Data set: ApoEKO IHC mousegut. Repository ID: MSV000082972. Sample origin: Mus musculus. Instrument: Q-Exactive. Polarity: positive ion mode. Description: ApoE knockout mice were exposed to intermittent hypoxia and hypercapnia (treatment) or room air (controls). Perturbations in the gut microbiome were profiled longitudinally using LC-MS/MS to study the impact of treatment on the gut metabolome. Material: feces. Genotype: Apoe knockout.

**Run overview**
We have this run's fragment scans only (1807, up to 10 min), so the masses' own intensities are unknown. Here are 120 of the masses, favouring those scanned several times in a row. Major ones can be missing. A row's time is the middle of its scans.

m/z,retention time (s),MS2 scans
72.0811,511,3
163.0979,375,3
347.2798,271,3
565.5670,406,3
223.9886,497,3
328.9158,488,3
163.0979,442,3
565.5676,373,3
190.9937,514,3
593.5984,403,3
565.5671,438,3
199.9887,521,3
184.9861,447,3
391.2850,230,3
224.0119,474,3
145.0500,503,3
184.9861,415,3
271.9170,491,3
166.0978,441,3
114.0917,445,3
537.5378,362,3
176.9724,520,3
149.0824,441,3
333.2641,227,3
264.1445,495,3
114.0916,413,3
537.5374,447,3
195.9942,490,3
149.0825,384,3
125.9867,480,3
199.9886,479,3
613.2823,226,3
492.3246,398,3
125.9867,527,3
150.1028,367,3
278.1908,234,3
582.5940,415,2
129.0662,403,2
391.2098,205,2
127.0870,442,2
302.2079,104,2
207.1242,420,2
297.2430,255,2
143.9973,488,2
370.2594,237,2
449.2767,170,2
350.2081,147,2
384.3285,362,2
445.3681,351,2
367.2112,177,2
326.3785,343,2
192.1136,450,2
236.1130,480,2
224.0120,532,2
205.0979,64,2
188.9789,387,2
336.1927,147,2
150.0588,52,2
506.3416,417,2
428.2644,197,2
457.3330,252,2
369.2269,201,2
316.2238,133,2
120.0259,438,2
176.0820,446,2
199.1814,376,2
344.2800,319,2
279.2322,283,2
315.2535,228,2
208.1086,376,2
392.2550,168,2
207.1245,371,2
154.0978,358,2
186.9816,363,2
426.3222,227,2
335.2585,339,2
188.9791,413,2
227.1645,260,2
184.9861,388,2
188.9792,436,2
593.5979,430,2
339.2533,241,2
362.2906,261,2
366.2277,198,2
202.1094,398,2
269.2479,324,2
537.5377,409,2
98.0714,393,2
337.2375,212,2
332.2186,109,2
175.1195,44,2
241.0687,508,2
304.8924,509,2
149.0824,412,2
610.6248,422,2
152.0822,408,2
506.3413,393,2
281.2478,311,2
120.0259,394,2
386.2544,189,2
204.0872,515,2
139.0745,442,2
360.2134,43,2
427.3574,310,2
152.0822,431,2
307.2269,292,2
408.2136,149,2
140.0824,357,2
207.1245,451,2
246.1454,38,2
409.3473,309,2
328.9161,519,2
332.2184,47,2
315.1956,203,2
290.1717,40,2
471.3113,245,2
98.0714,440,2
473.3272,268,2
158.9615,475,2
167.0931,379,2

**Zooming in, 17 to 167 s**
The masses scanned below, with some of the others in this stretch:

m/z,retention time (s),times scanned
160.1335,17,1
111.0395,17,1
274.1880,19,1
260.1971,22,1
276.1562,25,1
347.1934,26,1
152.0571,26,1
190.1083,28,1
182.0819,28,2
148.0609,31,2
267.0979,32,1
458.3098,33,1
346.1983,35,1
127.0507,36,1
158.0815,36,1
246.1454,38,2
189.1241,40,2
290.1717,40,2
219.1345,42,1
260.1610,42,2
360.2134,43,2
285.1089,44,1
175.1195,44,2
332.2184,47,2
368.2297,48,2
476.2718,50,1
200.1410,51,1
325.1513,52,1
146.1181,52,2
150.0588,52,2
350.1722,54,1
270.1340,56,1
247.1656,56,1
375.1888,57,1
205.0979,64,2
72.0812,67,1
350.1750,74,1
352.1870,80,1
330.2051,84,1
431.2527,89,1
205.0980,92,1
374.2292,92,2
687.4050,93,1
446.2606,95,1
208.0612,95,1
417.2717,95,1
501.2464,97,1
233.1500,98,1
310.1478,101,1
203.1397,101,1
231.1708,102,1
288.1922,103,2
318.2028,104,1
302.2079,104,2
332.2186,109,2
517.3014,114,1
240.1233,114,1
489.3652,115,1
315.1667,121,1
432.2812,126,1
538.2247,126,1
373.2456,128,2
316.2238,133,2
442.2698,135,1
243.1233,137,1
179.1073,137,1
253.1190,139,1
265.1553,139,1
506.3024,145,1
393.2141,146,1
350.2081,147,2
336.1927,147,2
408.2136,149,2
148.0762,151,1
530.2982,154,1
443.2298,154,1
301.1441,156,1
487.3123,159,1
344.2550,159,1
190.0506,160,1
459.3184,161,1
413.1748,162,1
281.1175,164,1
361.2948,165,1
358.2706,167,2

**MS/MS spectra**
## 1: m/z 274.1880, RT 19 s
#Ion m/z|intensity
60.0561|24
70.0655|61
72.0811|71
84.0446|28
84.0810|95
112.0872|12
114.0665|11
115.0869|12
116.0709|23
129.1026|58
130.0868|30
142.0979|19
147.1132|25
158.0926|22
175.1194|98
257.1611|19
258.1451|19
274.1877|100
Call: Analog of isoleucylarginine (CCC(C)C(N)C(=O)NC(CCCN=C(N)N)C(=O)O); mass difference -14.0157, -CH2. (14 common, 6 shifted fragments) Formula C11H23N5O3, [M+H]+. Treat the relationship as a lead only.
Peak formulas, by exact mass:
m/z 70.0655 C4H8N+
m/z 72.0811 C4H10N+
m/z 84.0446 C4H6NO+
m/z 84.0810 C5H10N+
m/z 112.0872 C5H10N3+
m/z 115.0869 C5H11N2O+
m/z 116.0709 C5H10NO2+
m/z 129.1026 C6H13N2O+
m/z 130.0868 C6H12NO2+
m/z 142.0979 C6H12N3O+
m/z 147.1132 C6H15N2O2+
m/z 158.0926 C6H12N3O2+
m/z 175.1194 C6H15N4O2+
m/z 257.1611 C11H21N4O3+
m/z 274.1877 C11H24N5O3+ (precursor)

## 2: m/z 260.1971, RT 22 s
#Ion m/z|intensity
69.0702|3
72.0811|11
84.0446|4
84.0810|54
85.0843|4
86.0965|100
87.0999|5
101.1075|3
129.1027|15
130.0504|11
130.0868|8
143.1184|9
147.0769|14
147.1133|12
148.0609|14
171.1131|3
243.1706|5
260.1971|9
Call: C12H26N3O3+; most likely C12H25N3O3 as [M+H]+. No structure assigned. Confidence 0.99. Likely class: Carboxylic acids and derivatives.
Possible structures for C12H25N3O3 [M+H]+ (probability):
isoleucyl-lysine, CCC(C)C(N)C(=O)NC(CCCCN)C(=O)O 0.17
leucyllysine, CC(C)CC(N)C(=O)NC(CCCCN)C(=O)O 0.10
H-Lys-Leu-OH, CC(C)CC(NC(=O)C(N)CCCCN)C(=O)O 0.04
Lysyl-Isoleucine, CCC(C)C(NC(=O)C(N)CCCCN)C(=O)O 0.04
none of these 0.65
Peak formulas, by exact mass:
m/z 72.0811 C4H10N+
m/z 84.0810 C5H10N+
m/z 86.0965 C5H12N+
m/z 129.1027 C6H13N2O+
m/z 130.0504 C5H8NO3+
m/z 130.0868 C6H12NO2+
m/z 143.1184 C7H15N2O+
m/z 147.0769 C5H11N2O3+
m/z 147.1133 C6H15N2O2+
m/z 243.1706 C12H23N2O3+
m/z 260.1971 C12H26N3O3+ (precursor)

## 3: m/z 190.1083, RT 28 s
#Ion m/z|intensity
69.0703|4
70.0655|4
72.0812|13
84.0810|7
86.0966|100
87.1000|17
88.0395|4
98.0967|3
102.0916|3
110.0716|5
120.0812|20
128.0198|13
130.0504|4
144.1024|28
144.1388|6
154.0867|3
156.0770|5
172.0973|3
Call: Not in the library, but it fragments like Gly-Ile (CCC(C)C(NC(=O)CN)C(=O)O) offset by +0.9840 = +O -HN. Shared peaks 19, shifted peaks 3. Ion C8H16NO4+, neutral C8H15NO4. The scaffold is a hypothesis.
Peak formulas, by exact mass:
m/z 69.0703 C5H9+
m/z 70.0655 C4H8N+
m/z 72.0812 C4H10N+
m/z 84.0810 C5H10N+
m/z 86.0966 C5H12N+
m/z 88.0395 C3H6NO2+
m/z 130.0504 C5H8NO3+
m/z 144.1024 C7H14NO2+
m/z 172.0973 C8H14NO3+

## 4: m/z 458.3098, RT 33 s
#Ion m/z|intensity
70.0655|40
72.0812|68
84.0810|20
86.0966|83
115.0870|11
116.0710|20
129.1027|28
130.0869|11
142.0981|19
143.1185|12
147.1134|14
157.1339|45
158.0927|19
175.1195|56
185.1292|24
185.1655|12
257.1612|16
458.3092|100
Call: C20H40N7O5+; most likely C20H39N7O5 as [M+H]+. No structure assigned. Confidence 0.91. Likely class: Polypeptides.
Peak formulas, by exact mass:
m/z 70.0655 C4H8N+
m/z 72.0812 C4H10N+
m/z 84.0810 C5H10N+
m/z 86.0966 C5H12N+
m/z 115.0870 C5H11N2O+
m/z 116.0710 C5H10NO2+
m/z 129.1027 C6H13N2O+
m/z 130.0869 C6H12NO2+
m/z 142.0981 C6H12N3O+
m/z 143.1185 C7H15N2O+
m/z 147.1134 C6H15N2O2+
m/z 157.1339 C8H17N2O+
m/z 158.0927 C6H12N3O2+
m/z 175.1195 C6H15N4O2+
m/z 185.1292 C9H17N2O2+
m/z 185.1655 C10H21N2O+
m/z 257.1612 C11H21N4O3+
m/z 458.3092 C20H40N7O5+ (precursor)

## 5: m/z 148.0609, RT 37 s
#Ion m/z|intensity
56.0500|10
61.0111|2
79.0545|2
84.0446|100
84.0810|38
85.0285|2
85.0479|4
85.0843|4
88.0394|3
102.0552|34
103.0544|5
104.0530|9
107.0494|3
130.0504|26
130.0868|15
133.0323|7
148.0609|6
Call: Composition C5H10NO4+; not identified further. Confidence 1.00. Likely class: Carboxylic acids and derivatives.
Peak formulas, by exact mass:
m/z 56.0500 C3H6N+
m/z 84.0446 C4H6NO+
m/z 102.0552 C4H8NO2+
m/z 130.0504 C5H8NO3+
m/z 148.0609 C5H10NO4+ (precursor)

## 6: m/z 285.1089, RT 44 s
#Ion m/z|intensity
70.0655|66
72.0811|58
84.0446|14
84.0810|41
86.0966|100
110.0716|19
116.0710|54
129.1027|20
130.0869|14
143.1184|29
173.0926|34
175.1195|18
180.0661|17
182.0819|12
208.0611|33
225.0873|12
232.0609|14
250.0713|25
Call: Best ion formula, uncertain: C12H17N2O6+. This ion alone may not settle the call. Confidence 0.57.
Peak formulas, by exact mass:
m/z 70.0655 C4H8N+
m/z 72.0811 C4H10N+
m/z 84.0446 C4H6NO+
m/z 84.0810 C5H10N+
m/z 86.0966 C5H12N+
m/z 116.0710 C5H10NO2+
m/z 129.1027 C6H13N2O+
m/z 130.0869 C6H12NO2+
m/z 173.0926 C7H13N2O3+
m/z 180.0661 C9H10NO3+
m/z 182.0819 C9H12NO3+
m/z 208.0611 C10H10NO4+
m/z 225.0873 C10H13N2O4+
m/z 232.0609 C12H10NO4+
m/z 250.0713 C12H12NO5+

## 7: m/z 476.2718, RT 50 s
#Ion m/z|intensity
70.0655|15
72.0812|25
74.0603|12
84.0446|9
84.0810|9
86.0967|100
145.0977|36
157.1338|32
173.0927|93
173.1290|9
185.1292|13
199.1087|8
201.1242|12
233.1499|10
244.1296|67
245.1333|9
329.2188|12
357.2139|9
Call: C20H38N5O8+; most likely C20H37N5O8 as [M+H]+. No structure assigned. Confidence 0.94.
Peak formulas, by exact mass:
m/z 70.0655 C4H8N+
m/z 72.0812 C4H10N+
m/z 74.0603 C3H8NO+
m/z 84.0446 C4H6NO+
m/z 84.0810 C5H10N+
m/z 86.0967 C5H12N+
m/z 145.0977 C6H13N2O2+
m/z 157.1338 C8H17N2O+
m/z 173.0927 C7H13N2O3+
m/z 173.1290 C8H17N2O2+
m/z 185.1292 C9H17N2O2+
m/z 199.1087 C9H15N2O3+
m/z 201.1242 C9H17N2O3+
m/z 233.1499 C10H21N2O4+
m/z 244.1296 C10H18N3O4+
m/z 329.2188 C15H29N4O4+
m/z 357.2139 C16H29N4O5+

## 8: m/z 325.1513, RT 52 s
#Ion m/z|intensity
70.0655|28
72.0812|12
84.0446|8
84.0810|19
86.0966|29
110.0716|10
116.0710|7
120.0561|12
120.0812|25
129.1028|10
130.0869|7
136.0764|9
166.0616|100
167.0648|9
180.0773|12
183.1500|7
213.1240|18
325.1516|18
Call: Best ion formula, uncertain: C14H21N4O5+. Confidence 0.66. Likely class: Carboxylic acids and derivatives.
Peak formulas, by exact mass:
m/z 70.0655 C4H8N+
m/z 72.0812 C4H10N+
m/z 84.0446 C4H6NO+
m/z 84.0810 C5H10N+
m/z 86.0966 C5H12N+
m/z 110.0716 C5H8N3+
m/z 116.0710 C5H10NO2+
m/z 120.0561 C6H6N3+
m/z 120.0812 C8H10N+
m/z 129.1028 C6H13N2O+
m/z 130.0869 C6H12NO2+
m/z 136.0764 C8H10NO+
m/z 166.0616 C7H8N3O2+
m/z 180.0773 C8H10N3O2+
m/z 183.1500 C10H19N2O+
m/z 213.1240 C10H17N2O3+
m/z 325.1516 C14H21N4O5+ (precursor)

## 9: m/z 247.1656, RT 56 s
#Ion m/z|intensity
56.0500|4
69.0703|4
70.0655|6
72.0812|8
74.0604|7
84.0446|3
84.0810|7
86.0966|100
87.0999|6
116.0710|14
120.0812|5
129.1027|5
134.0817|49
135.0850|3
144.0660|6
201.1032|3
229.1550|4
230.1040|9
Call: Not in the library, but it fragments like Leu-Glu (CC(C)CC(N)C(=O)NC(CCC(=O)O)C(=O)O) offset by -13.9793 = +H2 -O. (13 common, 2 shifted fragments) That gives C11H22N2O4 ([M+H]+). Probably a carbonyl reduced to CH2; the site is not known. Treat the relationship as a lead only.
Peak formulas, by exact mass:
m/z 69.0703 C5H9+
m/z 70.0655 C4H8N+
m/z 72.0812 C4H10N+
m/z 84.0446 C4H6NO+
m/z 84.0810 C5H10N+
m/z 86.0966 C5H12N+
m/z 116.0710 C5H10NO2+
m/z 129.1027 C6H13N2O+
m/z 134.0817 C5H12NO3+
m/z 229.1550 C11H21N2O3+

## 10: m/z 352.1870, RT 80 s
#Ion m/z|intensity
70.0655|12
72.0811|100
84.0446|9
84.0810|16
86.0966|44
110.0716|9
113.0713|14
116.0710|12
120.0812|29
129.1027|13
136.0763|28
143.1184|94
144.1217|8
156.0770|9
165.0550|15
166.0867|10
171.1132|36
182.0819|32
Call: C17H26N3O5+; most likely C17H25N3O5 as [M+H]+. No structure assigned. Confidence 0.96. Likely class: Polypeptides.
Possible structures for C17H25N3O5 [M+H]+ (probability):
Ala-Val-Tyr, CC(N)C(=O)NC(C(=O)NC(Cc1ccc(O)cc1)C(=O)O)C(C)C 0.51
Val-Ala-Tyr, CC(NC(=O)C(N)C(C)C)C(=O)NC(Cc1ccc(O)cc1)C(=O)O 0.10
Gly-Leu-Tyr, CC(C)CC(NC(=O)CN)C(=O)NC(Cc1ccc(O)cc1)C(=O)O 0.08
none of these 0.31
Peak formulas, by exact mass:
m/z 70.0655 C4H8N+
m/z 72.0811 C4H10N+
m/z 84.0446 C4H6NO+
m/z 84.0810 C5H10N+
m/z 86.0966 C5H12N+
m/z 110.0716 C5H8N3+
m/z 113.0713 C5H9N2O+
m/z 116.0710 C5H10NO2+
m/z 120.0812 C8H10N+
m/z 129.1027 C6H13N2O+
m/z 136.0763 C8H10NO+
m/z 143.1184 C7H15N2O+
m/z 156.0770 C6H10N3O2+
m/z 165.0550 C9H9O3+
m/z 166.0867 C9H12NO2+
m/z 171.1132 C8H15N2O2+
m/z 182.0819 C9H12NO3+

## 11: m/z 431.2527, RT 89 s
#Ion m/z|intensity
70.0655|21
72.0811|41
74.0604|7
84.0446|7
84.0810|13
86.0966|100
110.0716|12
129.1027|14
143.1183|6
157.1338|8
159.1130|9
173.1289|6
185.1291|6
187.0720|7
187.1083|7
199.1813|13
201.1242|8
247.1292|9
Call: C19H35N4O7+; most likely C19H34N4O7 as [M+H]+. No structure assigned. Confidence 0.86.
Peak formulas, by exact mass:
m/z 70.0655 C4H8N+
m/z 72.0811 C4H10N+
m/z 74.0604 C3H8NO+
m/z 84.0446 C4H6NO+
m/z 84.0810 C5H10N+
m/z 86.0966 C5H12N+
m/z 110.0716 C5H8N3+
m/z 129.1027 C6H13N2O+
m/z 143.1183 C7H15N2O+
m/z 157.1338 C8H17N2O+
m/z 159.1130 C7H15N2O2+
m/z 173.1289 C8H17N2O2+
m/z 185.1291 C9H17N2O2+
m/z 187.0720 C7H11N2O4+
m/z 187.1083 C8H15N2O3+
m/z 199.1813 C11H23N2O+
m/z 201.1242 C9H17N2O3+
m/z 247.1292 C10H19N2O5+

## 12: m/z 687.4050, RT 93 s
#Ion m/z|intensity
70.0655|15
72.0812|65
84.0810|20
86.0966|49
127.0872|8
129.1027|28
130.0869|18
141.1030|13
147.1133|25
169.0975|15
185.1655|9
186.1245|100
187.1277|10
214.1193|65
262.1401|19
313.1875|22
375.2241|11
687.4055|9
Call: C30H55N8O10+; most likely C30H54N8O10 as [M+H]+. No structure assigned. Confidence 0.98. Likely class: Peptidomimetics.
Peak formulas, by exact mass:
m/z 70.0655 C4H8N+
m/z 72.0812 C4H10N+
m/z 84.0810 C5H10N+
m/z 86.0966 C5H12N+
m/z 127.0872 C6H11N2O+
m/z 129.1027 C6H13N2O+
m/z 130.0869 C6H12NO2+
m/z 141.1030 C7H13N2O+
m/z 147.1133 C6H15N2O2+
m/z 169.0975 C8H13N2O2+
m/z 185.1655 C10H21N2O+
m/z 186.1245 C8H16N3O2+
m/z 214.1193 C9H16N3O3+
m/z 262.1401 C10H20N3O5+
m/z 375.2241 C16H31N4O6+
m/z 687.4055 C30H55N8O10+ (precursor)

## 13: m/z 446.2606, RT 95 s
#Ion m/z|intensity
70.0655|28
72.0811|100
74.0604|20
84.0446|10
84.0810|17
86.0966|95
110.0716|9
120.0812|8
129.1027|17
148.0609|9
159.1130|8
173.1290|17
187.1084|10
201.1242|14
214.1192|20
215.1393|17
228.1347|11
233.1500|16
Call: C19H36N5O7+; most likely C19H35N5O7 as [M+H]+. No structure assigned. Confidence 0.94.
Peak formulas, by exact mass:
m/z 70.0655 C4H8N+
m/z 72.0811 C4H10N+
m/z 74.0604 C3H8NO+
m/z 84.0446 C4H6NO+
m/z 84.0810 C5H10N+
m/z 86.0966 C5H12N+
m/z 110.0716 C5H8N3+
m/z 120.0812 C8H10N+
m/z 129.1027 C6H13N2O+
m/z 148.0609 C5H10NO4+
m/z 159.1130 C7H15N2O2+
m/z 173.1290 C8H17N2O2+
m/z 187.1084 C8H15N2O3+
m/z 201.1242 C9H17N2O3+
m/z 214.1192 C9H16N3O3+
m/z 215.1393 C10H19N2O3+
m/z 228.1347 C10H18N3O3+
m/z 233.1500 C10H21N2O4+

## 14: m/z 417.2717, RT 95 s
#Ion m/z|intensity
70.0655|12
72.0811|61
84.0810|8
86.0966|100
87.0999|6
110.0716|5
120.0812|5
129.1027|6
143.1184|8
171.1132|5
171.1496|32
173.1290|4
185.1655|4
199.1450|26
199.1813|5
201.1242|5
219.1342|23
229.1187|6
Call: C19H37N4O6+; most likely C19H36N4O6 as [M+H]+. No structure assigned. Confidence 0.97. Likely class: Polypeptides.
Possible structures for C19H36N4O6 [M+H]+ (probability):
CCC(C)C(NC(=O)C(NC(=O)C(N)C(C)C)C(C)C)C(=O)NC(CO)C(=O)O (in silico) 0.08
CC(C)CC(NC(=O)C(NC(=O)C(N)C(C)C)C(C)C)C(=O)NC(CO)C(=O)O (in silico) 0.03
none of these 0.89
Peak formulas, by exact mass:
m/z 70.0655 C4H8N+
m/z 72.0811 C4H10N+
m/z 84.0810 C5H10N+
m/z 86.0966 C5H12N+
m/z 110.0716 C5H8N3+
m/z 120.0812 C8H10N+
m/z 129.1027 C6H13N2O+
m/z 143.1184 C7H15N2O+
m/z 171.1132 C8H15N2O2+
m/z 171.1496 C9H19N2O+
m/z 173.1290 C8H17N2O2+
m/z 185.1655 C10H21N2O+
m/z 199.1450 C10H19N2O2+
m/z 199.1813 C11H23N2O+
m/z 201.1242 C9H17N2O3+
m/z 219.1342 C9H19N2O4+
m/z 229.1187 C10H17N2O4+

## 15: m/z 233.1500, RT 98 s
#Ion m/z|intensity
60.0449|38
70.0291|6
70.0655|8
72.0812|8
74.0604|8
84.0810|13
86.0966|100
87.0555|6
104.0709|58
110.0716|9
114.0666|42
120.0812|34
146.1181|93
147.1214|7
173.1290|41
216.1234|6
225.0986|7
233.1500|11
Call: Composition C10H21N2O4+; not identified further. Confidence 1.00. Likely class: Carboxylic acids and derivatives.
Peak formulas, by exact mass:
m/z 60.0449 C2H6NO+
m/z 70.0291 C3H4NO+
m/z 70.0655 C4H8N+
m/z 72.0812 C4H10N+
m/z 74.0604 C3H8NO+
m/z 84.0810 C5H10N+
m/z 86.0966 C5H12N+
m/z 87.0555 C3H7N2O+
m/z 104.0709 C4H10NO2+
m/z 120.0812 C8H10N+
m/z 146.1181 C7H16NO2+
m/z 173.1290 C8H17N2O2+
m/z 216.1234 C10H18NO4+
m/z 233.1500 C10H21N2O4+ (precursor)

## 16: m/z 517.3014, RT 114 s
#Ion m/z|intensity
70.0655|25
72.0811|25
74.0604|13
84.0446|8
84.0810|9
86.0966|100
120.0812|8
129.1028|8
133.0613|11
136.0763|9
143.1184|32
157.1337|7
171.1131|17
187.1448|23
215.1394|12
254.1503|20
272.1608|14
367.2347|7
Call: C22H41N6O8+; most likely C22H40N6O8 as [M+H]+. No structure assigned. Confidence 0.92.
Peak formulas, by exact mass:
m/z 70.0655 C4H8N+
m/z 72.0811 C4H10N+
m/z 74.0604 C3H8NO+
m/z 84.0446 C4H6NO+
m/z 84.0810 C5H10N+
m/z 86.0966 C5H12N+
m/z 120.0812 C8H10N+
m/z 129.1028 C6H13N2O+
m/z 133.0613 C4H9N2O3+
m/z 136.0763 C8H10NO+
m/z 143.1184 C7H15N2O+
m/z 157.1337 C8H17N2O+
m/z 171.1131 C8H15N2O2+
m/z 187.1448 C9H19N2O2+
m/z 215.1394 C10H19N2O3+
m/z 254.1503 C12H20N3O3+
m/z 272.1608 C12H22N3O4+

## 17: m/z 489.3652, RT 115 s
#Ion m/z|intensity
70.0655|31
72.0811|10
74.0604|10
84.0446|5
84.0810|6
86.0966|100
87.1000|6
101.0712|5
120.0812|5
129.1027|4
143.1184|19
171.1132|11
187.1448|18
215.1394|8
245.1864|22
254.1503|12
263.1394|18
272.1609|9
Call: Composition C24H49N4O6+; not identified further. Confidence 0.99. Likely class: Carboxylic acids and derivatives.
Possible structures for C12H24N2O3 [2M+H]+ (probability):
Leucylleucine, CC(C)CC(N)C(=O)NC(CC(C)C)C(=O)O 0.15
H-Leu-Ile-OH, CCC(C)C(NC(=O)C(N)CC(C)C)C(=O)O 0.14
Isoleucylisoleucine, CCC(C)C(N)C(=O)NC(C(=O)O)C(C)CC 0.04
H-Ile-Leu-OH, CCC(C)C(N)C(=O)NC(CC(C)C)C(=O)O 0.04
none of these 0.63
Peak formulas, by exact mass:
m/z 70.0655 C4H8N+
m/z 72.0811 C4H10N+
m/z 74.0604 C3H8NO+
m/z 84.0446 C4H6NO+
m/z 84.0810 C5H10N+
m/z 86.0966 C5H12N+
m/z 101.0712 C4H9N2O+
m/z 120.0812 C8H10N+
m/z 129.1027 C6H13N2O+
m/z 143.1184 C7H15N2O+
m/z 171.1132 C8H15N2O2+
m/z 187.1448 C9H19N2O2+
m/z 215.1394 C10H19N2O3+
m/z 245.1864 C12H25N2O3+
m/z 254.1503 C12H20N3O3+
m/z 263.1394 C14H19N2O3+
m/z 272.1609 C12H22N3O4+

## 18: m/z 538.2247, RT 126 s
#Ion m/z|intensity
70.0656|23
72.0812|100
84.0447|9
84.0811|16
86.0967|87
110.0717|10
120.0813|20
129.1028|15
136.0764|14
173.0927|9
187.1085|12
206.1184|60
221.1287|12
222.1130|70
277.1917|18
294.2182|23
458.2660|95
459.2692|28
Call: C25H36N3O8S+; most likely C25H35N3O8S as [M+H]+. No structure assigned. Confidence 0.91.
Peak formulas, by exact mass:
m/z 70.0656 C4H8N+
m/z 72.0812 C4H10N+
m/z 84.0447 C4H6NO+
m/z 84.0811 C5H10N+
m/z 86.0967 C5H12N+
m/z 110.0717 C5H8N3+
m/z 120.0813 C8H10N+
m/z 129.1028 C6H13N2O+
m/z 136.0764 C8H10NO+
m/z 173.0927 C7H13N2O3+
m/z 187.1085 C8H15N2O3+
m/z 206.1184 C12H16NO2+
m/z 221.1287 C12H17N2O2+
m/z 222.1130 C12H16NO3+
m/z 277.1917 C16H25N2O2+
m/z 294.2182 C16H28N3O2+
m/z 458.2660 C25H36N3O5+

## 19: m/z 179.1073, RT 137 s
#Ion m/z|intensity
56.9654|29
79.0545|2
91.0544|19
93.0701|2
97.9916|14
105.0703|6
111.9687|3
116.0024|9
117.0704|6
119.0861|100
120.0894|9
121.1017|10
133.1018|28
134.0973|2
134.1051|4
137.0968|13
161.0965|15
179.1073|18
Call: Composition C11H15O2+; not identified further. Confidence 1.00.
Peak formulas, by exact mass:
m/z 91.0544 C7H7+
m/z 105.0703 C8H9+
m/z 117.0704 C9H9+
m/z 119.0861 C9H11+
m/z 121.1017 C9H13+
m/z 133.1018 C10H13+
m/z 137.0968 C9H13O+
m/z 161.0965 C11H13O+
m/z 179.1073 C11H15O2+ (precursor)

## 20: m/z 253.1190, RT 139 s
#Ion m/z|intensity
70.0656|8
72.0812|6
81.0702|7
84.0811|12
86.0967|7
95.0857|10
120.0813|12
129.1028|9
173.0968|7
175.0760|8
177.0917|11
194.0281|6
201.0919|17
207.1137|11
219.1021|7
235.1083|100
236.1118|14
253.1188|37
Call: Best ion formula, uncertain: C12H17N2O4+. Confidence 0.80.
Peak formulas, by exact mass:
m/z 70.0656 C4H8N+
m/z 72.0812 C4H10N+
m/z 81.0702 C6H9+
m/z 84.0811 C5H10N+
m/z 86.0967 C5H12N+
m/z 95.0857 C7H11+
m/z 120.0813 C8H10N+
m/z 129.1028 C6H13N2O+
m/z 175.0760 C11H11O2+
m/z 177.0917 C11H13O2+
m/z 207.1137 C11H15N2O2+
m/z 235.1083 C12H15N2O3+
m/z 253.1188 C12H17N2O4+ (precursor)

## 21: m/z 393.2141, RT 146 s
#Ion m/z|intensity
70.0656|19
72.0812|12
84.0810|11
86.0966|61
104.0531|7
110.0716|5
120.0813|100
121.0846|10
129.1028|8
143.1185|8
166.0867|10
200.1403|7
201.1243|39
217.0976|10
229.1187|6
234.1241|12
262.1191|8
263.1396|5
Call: C19H29N4O5+; most likely C19H28N4O5 as [M+H]+. No structure assigned. Confidence 0.98. Likely class: Polypeptides.
Peak formulas, by exact mass:
m/z 70.0656 C4H8N+
m/z 72.0812 C4H10N+
m/z 84.0810 C5H10N+
m/z 86.0966 C5H12N+
m/z 110.0716 C5H8N3+
m/z 120.0813 C8H10N+
m/z 129.1028 C6H13N2O+
m/z 143.1185 C7H15N2O+
m/z 166.0867 C9H12NO2+
m/z 200.1403 C9H18N3O2+
m/z 201.1243 C9H17N2O3+
m/z 217.0976 C12H13N2O2+
m/z 229.1187 C10H17N2O4+
m/z 234.1241 C12H16N3O2+
m/z 262.1191 C13H16N3O3+
m/z 263.1396 C14H19N2O3+

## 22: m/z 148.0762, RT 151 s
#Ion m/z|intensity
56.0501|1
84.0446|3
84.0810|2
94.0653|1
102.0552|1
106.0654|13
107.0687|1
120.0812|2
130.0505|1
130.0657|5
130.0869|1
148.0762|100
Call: Composition C9H10NO+; not identified further. Possibly formed in the source. Confidence 1.00.
Peak formulas, by exact mass:
m/z 56.0501 C3H6N+
m/z 84.0446 C4H6NO+
m/z 94.0653 C6H8N+
m/z 106.0654 C7H8N+
m/z 120.0812 C8H10N+
m/z 130.0657 C9H8N+
m/z 148.0762 C9H10NO+ (precursor)

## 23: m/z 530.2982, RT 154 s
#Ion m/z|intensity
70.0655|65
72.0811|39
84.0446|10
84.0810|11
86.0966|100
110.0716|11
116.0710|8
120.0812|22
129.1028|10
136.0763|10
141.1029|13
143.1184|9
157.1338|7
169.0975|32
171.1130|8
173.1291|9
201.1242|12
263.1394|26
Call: C27H40N5O6+; most likely C27H39N5O6 as [M+H]+. No structure assigned. Confidence 0.91.
Peak formulas, by exact mass:
m/z 70.0655 C4H8N+
m/z 72.0811 C4H10N+
m/z 84.0446 C4H6NO+
m/z 84.0810 C5H10N+
m/z 86.0966 C5H12N+
m/z 110.0716 C5H8N3+
m/z 116.0710 C5H10NO2+
m/z 120.0812 C8H10N+
m/z 129.1028 C6H13N2O+
m/z 136.0763 C8H10NO+
m/z 141.1029 C7H13N2O+
m/z 143.1184 C7H15N2O+
m/z 157.1338 C8H17N2O+
m/z 169.0975 C8H13N2O2+
m/z 171.1130 C8H15N2O2+
m/z 173.1291 C8H17N2O2+
m/z 201.1242 C9H17N2O3+
m/z 263.1394 C14H19N2O3+

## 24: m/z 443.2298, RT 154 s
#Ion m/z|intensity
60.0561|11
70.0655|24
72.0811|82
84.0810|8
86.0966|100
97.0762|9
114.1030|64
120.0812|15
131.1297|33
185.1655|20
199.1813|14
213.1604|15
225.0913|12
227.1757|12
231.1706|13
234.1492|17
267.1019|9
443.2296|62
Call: C23H31N4O5+; most likely C23H30N4O5 as [M+H]+. No structure assigned. Confidence 0.92.
Peak formulas, by exact mass:
m/z 70.0655 C4H8N+
m/z 72.0811 C4H10N+
m/z 84.0810 C5H10N+
m/z 86.0966 C5H12N+
m/z 97.0762 C5H9N2+
m/z 114.1030 C5H12N3+
m/z 120.0812 C8H10N+
m/z 131.1297 C5H15N4+
m/z 185.1655 C10H21N2O+
m/z 199.1813 C11H23N2O+
m/z 213.1604 C11H21N2O2+
m/z 225.0913 C15H13O2+
m/z 227.1757 C12H23N2O2+
m/z 231.1706 C11H23N2O3+
m/z 234.1492 C14H20NO2+
m/z 267.1019 C17H15O3+
m/z 443.2296 C23H31N4O5+ (precursor)

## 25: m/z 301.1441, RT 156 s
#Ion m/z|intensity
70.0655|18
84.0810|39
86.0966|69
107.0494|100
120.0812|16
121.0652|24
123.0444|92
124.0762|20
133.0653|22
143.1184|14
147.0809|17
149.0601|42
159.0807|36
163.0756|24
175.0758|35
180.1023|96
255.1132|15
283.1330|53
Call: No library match. No confident formula. Precursor loses H2O to 283.1330. Low-mass fragments fit 143.1184 C7H15N2O+, 124.0762 C7H10NO+, 123.0444 C7H7O2+, 121.0652 C8H9O+, 120.0812 C8H10N+, 107.0494 C7H7O+, 86.0966 C5H12N+, 84.0810 C5H10N+, 70.0655 C4H8N+.

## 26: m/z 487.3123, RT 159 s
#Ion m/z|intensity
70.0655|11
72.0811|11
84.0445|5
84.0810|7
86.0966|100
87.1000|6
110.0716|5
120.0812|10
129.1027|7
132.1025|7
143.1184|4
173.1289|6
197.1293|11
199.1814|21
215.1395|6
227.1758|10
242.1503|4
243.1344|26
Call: Composition C23H43N4O7+; not identified further. Confidence 0.97.
Peak formulas, by exact mass:
m/z 70.0655 C4H8N+
m/z 72.0811 C4H10N+
m/z 84.0445 C4H6NO+
m/z 84.0810 C5H10N+
m/z 86.0966 C5H12N+
m/z 110.0716 C5H8N3+
m/z 120.0812 C8H10N+
m/z 129.1027 C6H13N2O+
m/z 132.1025 C6H14NO2+
m/z 143.1184 C7H15N2O+
m/z 173.1289 C8H17N2O2+
m/z 197.1293 C10H17N2O2+
m/z 199.1814 C11H23N2O+
m/z 215.1395 C10H19N2O3+
m/z 227.1758 C12H23N2O2+
m/z 243.1344 C11H19N2O4+

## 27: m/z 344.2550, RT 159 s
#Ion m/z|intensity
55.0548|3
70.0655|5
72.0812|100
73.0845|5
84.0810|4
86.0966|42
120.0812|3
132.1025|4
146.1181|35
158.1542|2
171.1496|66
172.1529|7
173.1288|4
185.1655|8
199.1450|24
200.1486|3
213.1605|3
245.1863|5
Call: C17H34N3O4+; most likely C17H33N3O4 as [M+H]+. No structure assigned. Confidence 0.99. Likely class: Polypeptides.
Possible structures for C17H33N3O4 [M+H]+ (probability):
CCC(C)C(NC(=O)C(NC(=O)C(N)C(C)C)C(C)C)C(=O)OC (in silico) 0.10
none of these 0.90
Peak formulas, by exact mass:
m/z 70.0655 C4H8N+
m/z 72.0812 C4H10N+
m/z 86.0966 C5H12N+
m/z 146.1181 C7H16NO2+
m/z 171.1496 C9H19N2O+
m/z 173.1288 C8H17N2O2+
m/z 185.1655 C10H21N2O+
m/z 199.1450 C10H19N2O2+
m/z 245.1863 C12H25N2O3+

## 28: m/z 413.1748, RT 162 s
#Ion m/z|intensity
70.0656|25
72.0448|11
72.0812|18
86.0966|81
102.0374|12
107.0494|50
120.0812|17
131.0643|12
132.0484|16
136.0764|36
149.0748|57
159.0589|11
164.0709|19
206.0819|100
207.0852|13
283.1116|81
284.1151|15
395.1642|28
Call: C19H29N2O6S+; most likely C19H28N2O6S as [M+H]+. No structure assigned. Confidence 0.98.
Possible structures for C19H28N2O6S [M+H]+ (probability):
CC(C)(CO)C(O)C(=O)NCCC(=O)NCCSC(=O)Cc1ccc(O)cc1 (in silico) 0.17
none of these 0.83
Peak formulas, by exact mass:
m/z 70.0656 C4H8N+
m/z 72.0448 C3H6NO+
m/z 72.0812 C4H10N+
m/z 86.0966 C5H12N+
m/z 102.0374 C4H8NS+
m/z 107.0494 C7H7O+
m/z 120.0812 C8H10N+
m/z 131.0643 C5H11N2S+
m/z 132.0484 C5H10NOS+
m/z 136.0764 C8H10NO+
m/z 149.0748 C5H13N2OS+
m/z 159.0589 C6H11N2OS+
m/z 164.0709 C9H10NO2+
m/z 206.0819 C11H12NO3+
m/z 283.1116 C13H19N2O3S+
m/z 395.1642 C19H27N2O5S+

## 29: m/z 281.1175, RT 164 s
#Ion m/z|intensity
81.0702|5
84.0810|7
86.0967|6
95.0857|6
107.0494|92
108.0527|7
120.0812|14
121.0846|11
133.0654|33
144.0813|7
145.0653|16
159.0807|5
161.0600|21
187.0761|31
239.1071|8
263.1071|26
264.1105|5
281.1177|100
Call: The ion is best explained as C18H17O3+.
Peak formulas, by exact mass:
m/z 81.0702 C6H9+
m/z 95.0857 C7H11+
m/z 107.0494 C7H7O+
m/z 133.0654 C9H9O+
m/z 145.0653 C10H9O+
m/z 159.0807 C11H11O+
m/z 161.0600 C10H9O2+
m/z 187.0761 C12H11O2+
m/z 239.1071 C16H15O2+
m/z 263.1071 C18H15O2+
m/z 281.1177 C18H17O3+ (precursor)

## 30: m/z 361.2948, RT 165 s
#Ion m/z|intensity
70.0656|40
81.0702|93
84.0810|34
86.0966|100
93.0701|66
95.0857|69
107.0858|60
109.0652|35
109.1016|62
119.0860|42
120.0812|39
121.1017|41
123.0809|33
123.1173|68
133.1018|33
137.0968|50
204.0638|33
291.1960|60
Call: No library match. No confident formula. Low-mass fragments fit 137.0968 C9H13O+, 133.1018 C10H13+, 123.1173 C9H15+, 123.0809 C8H11O+, 121.1017 C9H13+, 120.0812 C8H10N+, 119.0860 C9H11+, 109.1016 C8H13+, 109.0652 C7H9O+, 107.0858 C8H11+, 95.0857 C7H11+, 93.0701 C7H9+, 86.0966 C5H12N+, 84.0810 C5H10N+, 81.0702 C6H9+, 70.0656 C4H8N+.

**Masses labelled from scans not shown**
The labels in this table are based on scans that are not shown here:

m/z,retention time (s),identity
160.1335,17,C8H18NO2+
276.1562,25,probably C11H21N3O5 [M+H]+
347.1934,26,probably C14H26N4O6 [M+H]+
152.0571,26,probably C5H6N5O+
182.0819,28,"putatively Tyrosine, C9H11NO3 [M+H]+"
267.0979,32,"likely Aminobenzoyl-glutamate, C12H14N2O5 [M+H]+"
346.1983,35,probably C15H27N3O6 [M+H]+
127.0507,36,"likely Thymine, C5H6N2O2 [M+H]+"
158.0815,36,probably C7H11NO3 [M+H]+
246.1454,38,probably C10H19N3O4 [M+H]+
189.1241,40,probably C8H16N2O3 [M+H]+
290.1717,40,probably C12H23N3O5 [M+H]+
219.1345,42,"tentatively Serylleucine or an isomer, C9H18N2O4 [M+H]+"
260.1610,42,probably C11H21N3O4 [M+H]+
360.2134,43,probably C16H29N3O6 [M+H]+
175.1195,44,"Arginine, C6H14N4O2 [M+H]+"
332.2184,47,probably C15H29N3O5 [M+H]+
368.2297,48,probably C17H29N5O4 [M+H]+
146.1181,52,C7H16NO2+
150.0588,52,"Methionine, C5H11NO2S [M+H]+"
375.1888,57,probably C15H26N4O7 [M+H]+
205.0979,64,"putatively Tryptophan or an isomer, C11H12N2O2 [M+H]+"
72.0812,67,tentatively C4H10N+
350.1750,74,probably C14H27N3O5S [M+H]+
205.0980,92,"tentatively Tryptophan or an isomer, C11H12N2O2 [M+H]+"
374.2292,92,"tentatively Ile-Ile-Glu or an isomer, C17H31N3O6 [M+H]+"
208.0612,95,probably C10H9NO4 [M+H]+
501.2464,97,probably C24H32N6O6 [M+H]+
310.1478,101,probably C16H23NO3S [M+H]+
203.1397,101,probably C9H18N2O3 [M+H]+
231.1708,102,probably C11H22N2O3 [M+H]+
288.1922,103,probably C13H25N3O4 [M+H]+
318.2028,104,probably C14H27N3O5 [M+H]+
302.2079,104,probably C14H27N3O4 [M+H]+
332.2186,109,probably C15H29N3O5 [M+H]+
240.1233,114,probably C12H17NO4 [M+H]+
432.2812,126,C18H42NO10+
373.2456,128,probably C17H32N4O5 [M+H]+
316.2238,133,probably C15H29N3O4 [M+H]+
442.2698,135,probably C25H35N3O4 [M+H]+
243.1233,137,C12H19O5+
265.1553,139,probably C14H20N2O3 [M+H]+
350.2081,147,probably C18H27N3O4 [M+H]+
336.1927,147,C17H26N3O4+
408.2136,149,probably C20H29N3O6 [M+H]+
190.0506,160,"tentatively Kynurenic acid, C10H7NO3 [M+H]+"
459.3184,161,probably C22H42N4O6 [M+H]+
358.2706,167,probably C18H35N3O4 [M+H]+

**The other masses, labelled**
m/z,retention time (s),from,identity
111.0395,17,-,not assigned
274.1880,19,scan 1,probably C11H23N5O3 [M+H]+
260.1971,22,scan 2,probably C12H25N3O3 [M+H]+
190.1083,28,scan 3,C8H16NO4+
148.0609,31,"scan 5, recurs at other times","C5H10NO4+ (perhaps background, or a peak's tail)"
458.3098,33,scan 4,probably C20H39N7O5 [M+H]+
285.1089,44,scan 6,tentatively C12H17N2O6+
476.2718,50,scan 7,probably C20H37N5O8 [M+H]+
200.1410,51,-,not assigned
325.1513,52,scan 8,tentatively C14H21N4O5+
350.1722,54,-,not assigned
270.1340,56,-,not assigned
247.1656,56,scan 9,probably C11H22N2O4 [M+H]+
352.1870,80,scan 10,probably C17H25N3O5 [M+H]+
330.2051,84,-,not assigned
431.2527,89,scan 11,probably C19H34N4O7 [M+H]+
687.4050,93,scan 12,probably C30H54N8O10 [M+H]+
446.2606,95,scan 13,probably C19H35N5O7 [M+H]+
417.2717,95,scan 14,probably C19H36N4O6 [M+H]+
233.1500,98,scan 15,C10H21N2O4+
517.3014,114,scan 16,probably C22H40N6O8 [M+H]+
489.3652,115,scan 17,C24H49N4O6+
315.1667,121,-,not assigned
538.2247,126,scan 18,probably C25H35N3O8S [M+H]+
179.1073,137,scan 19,C11H15O2+
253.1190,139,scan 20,tentatively C12H17N2O4+
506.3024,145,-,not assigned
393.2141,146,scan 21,probably C19H28N4O5 [M+H]+
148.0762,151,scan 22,C9H10NO+
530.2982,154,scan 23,probably C27H39N5O6 [M+H]+
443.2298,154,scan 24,probably C23H30N4O5 [M+H]+
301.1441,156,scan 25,not assigned
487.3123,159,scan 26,C23H43N4O7+
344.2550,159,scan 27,probably C17H33N3O4 [M+H]+
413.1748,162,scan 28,probably C19H28N2O6S [M+H]+
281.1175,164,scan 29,C18H17O3+
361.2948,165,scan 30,not assigned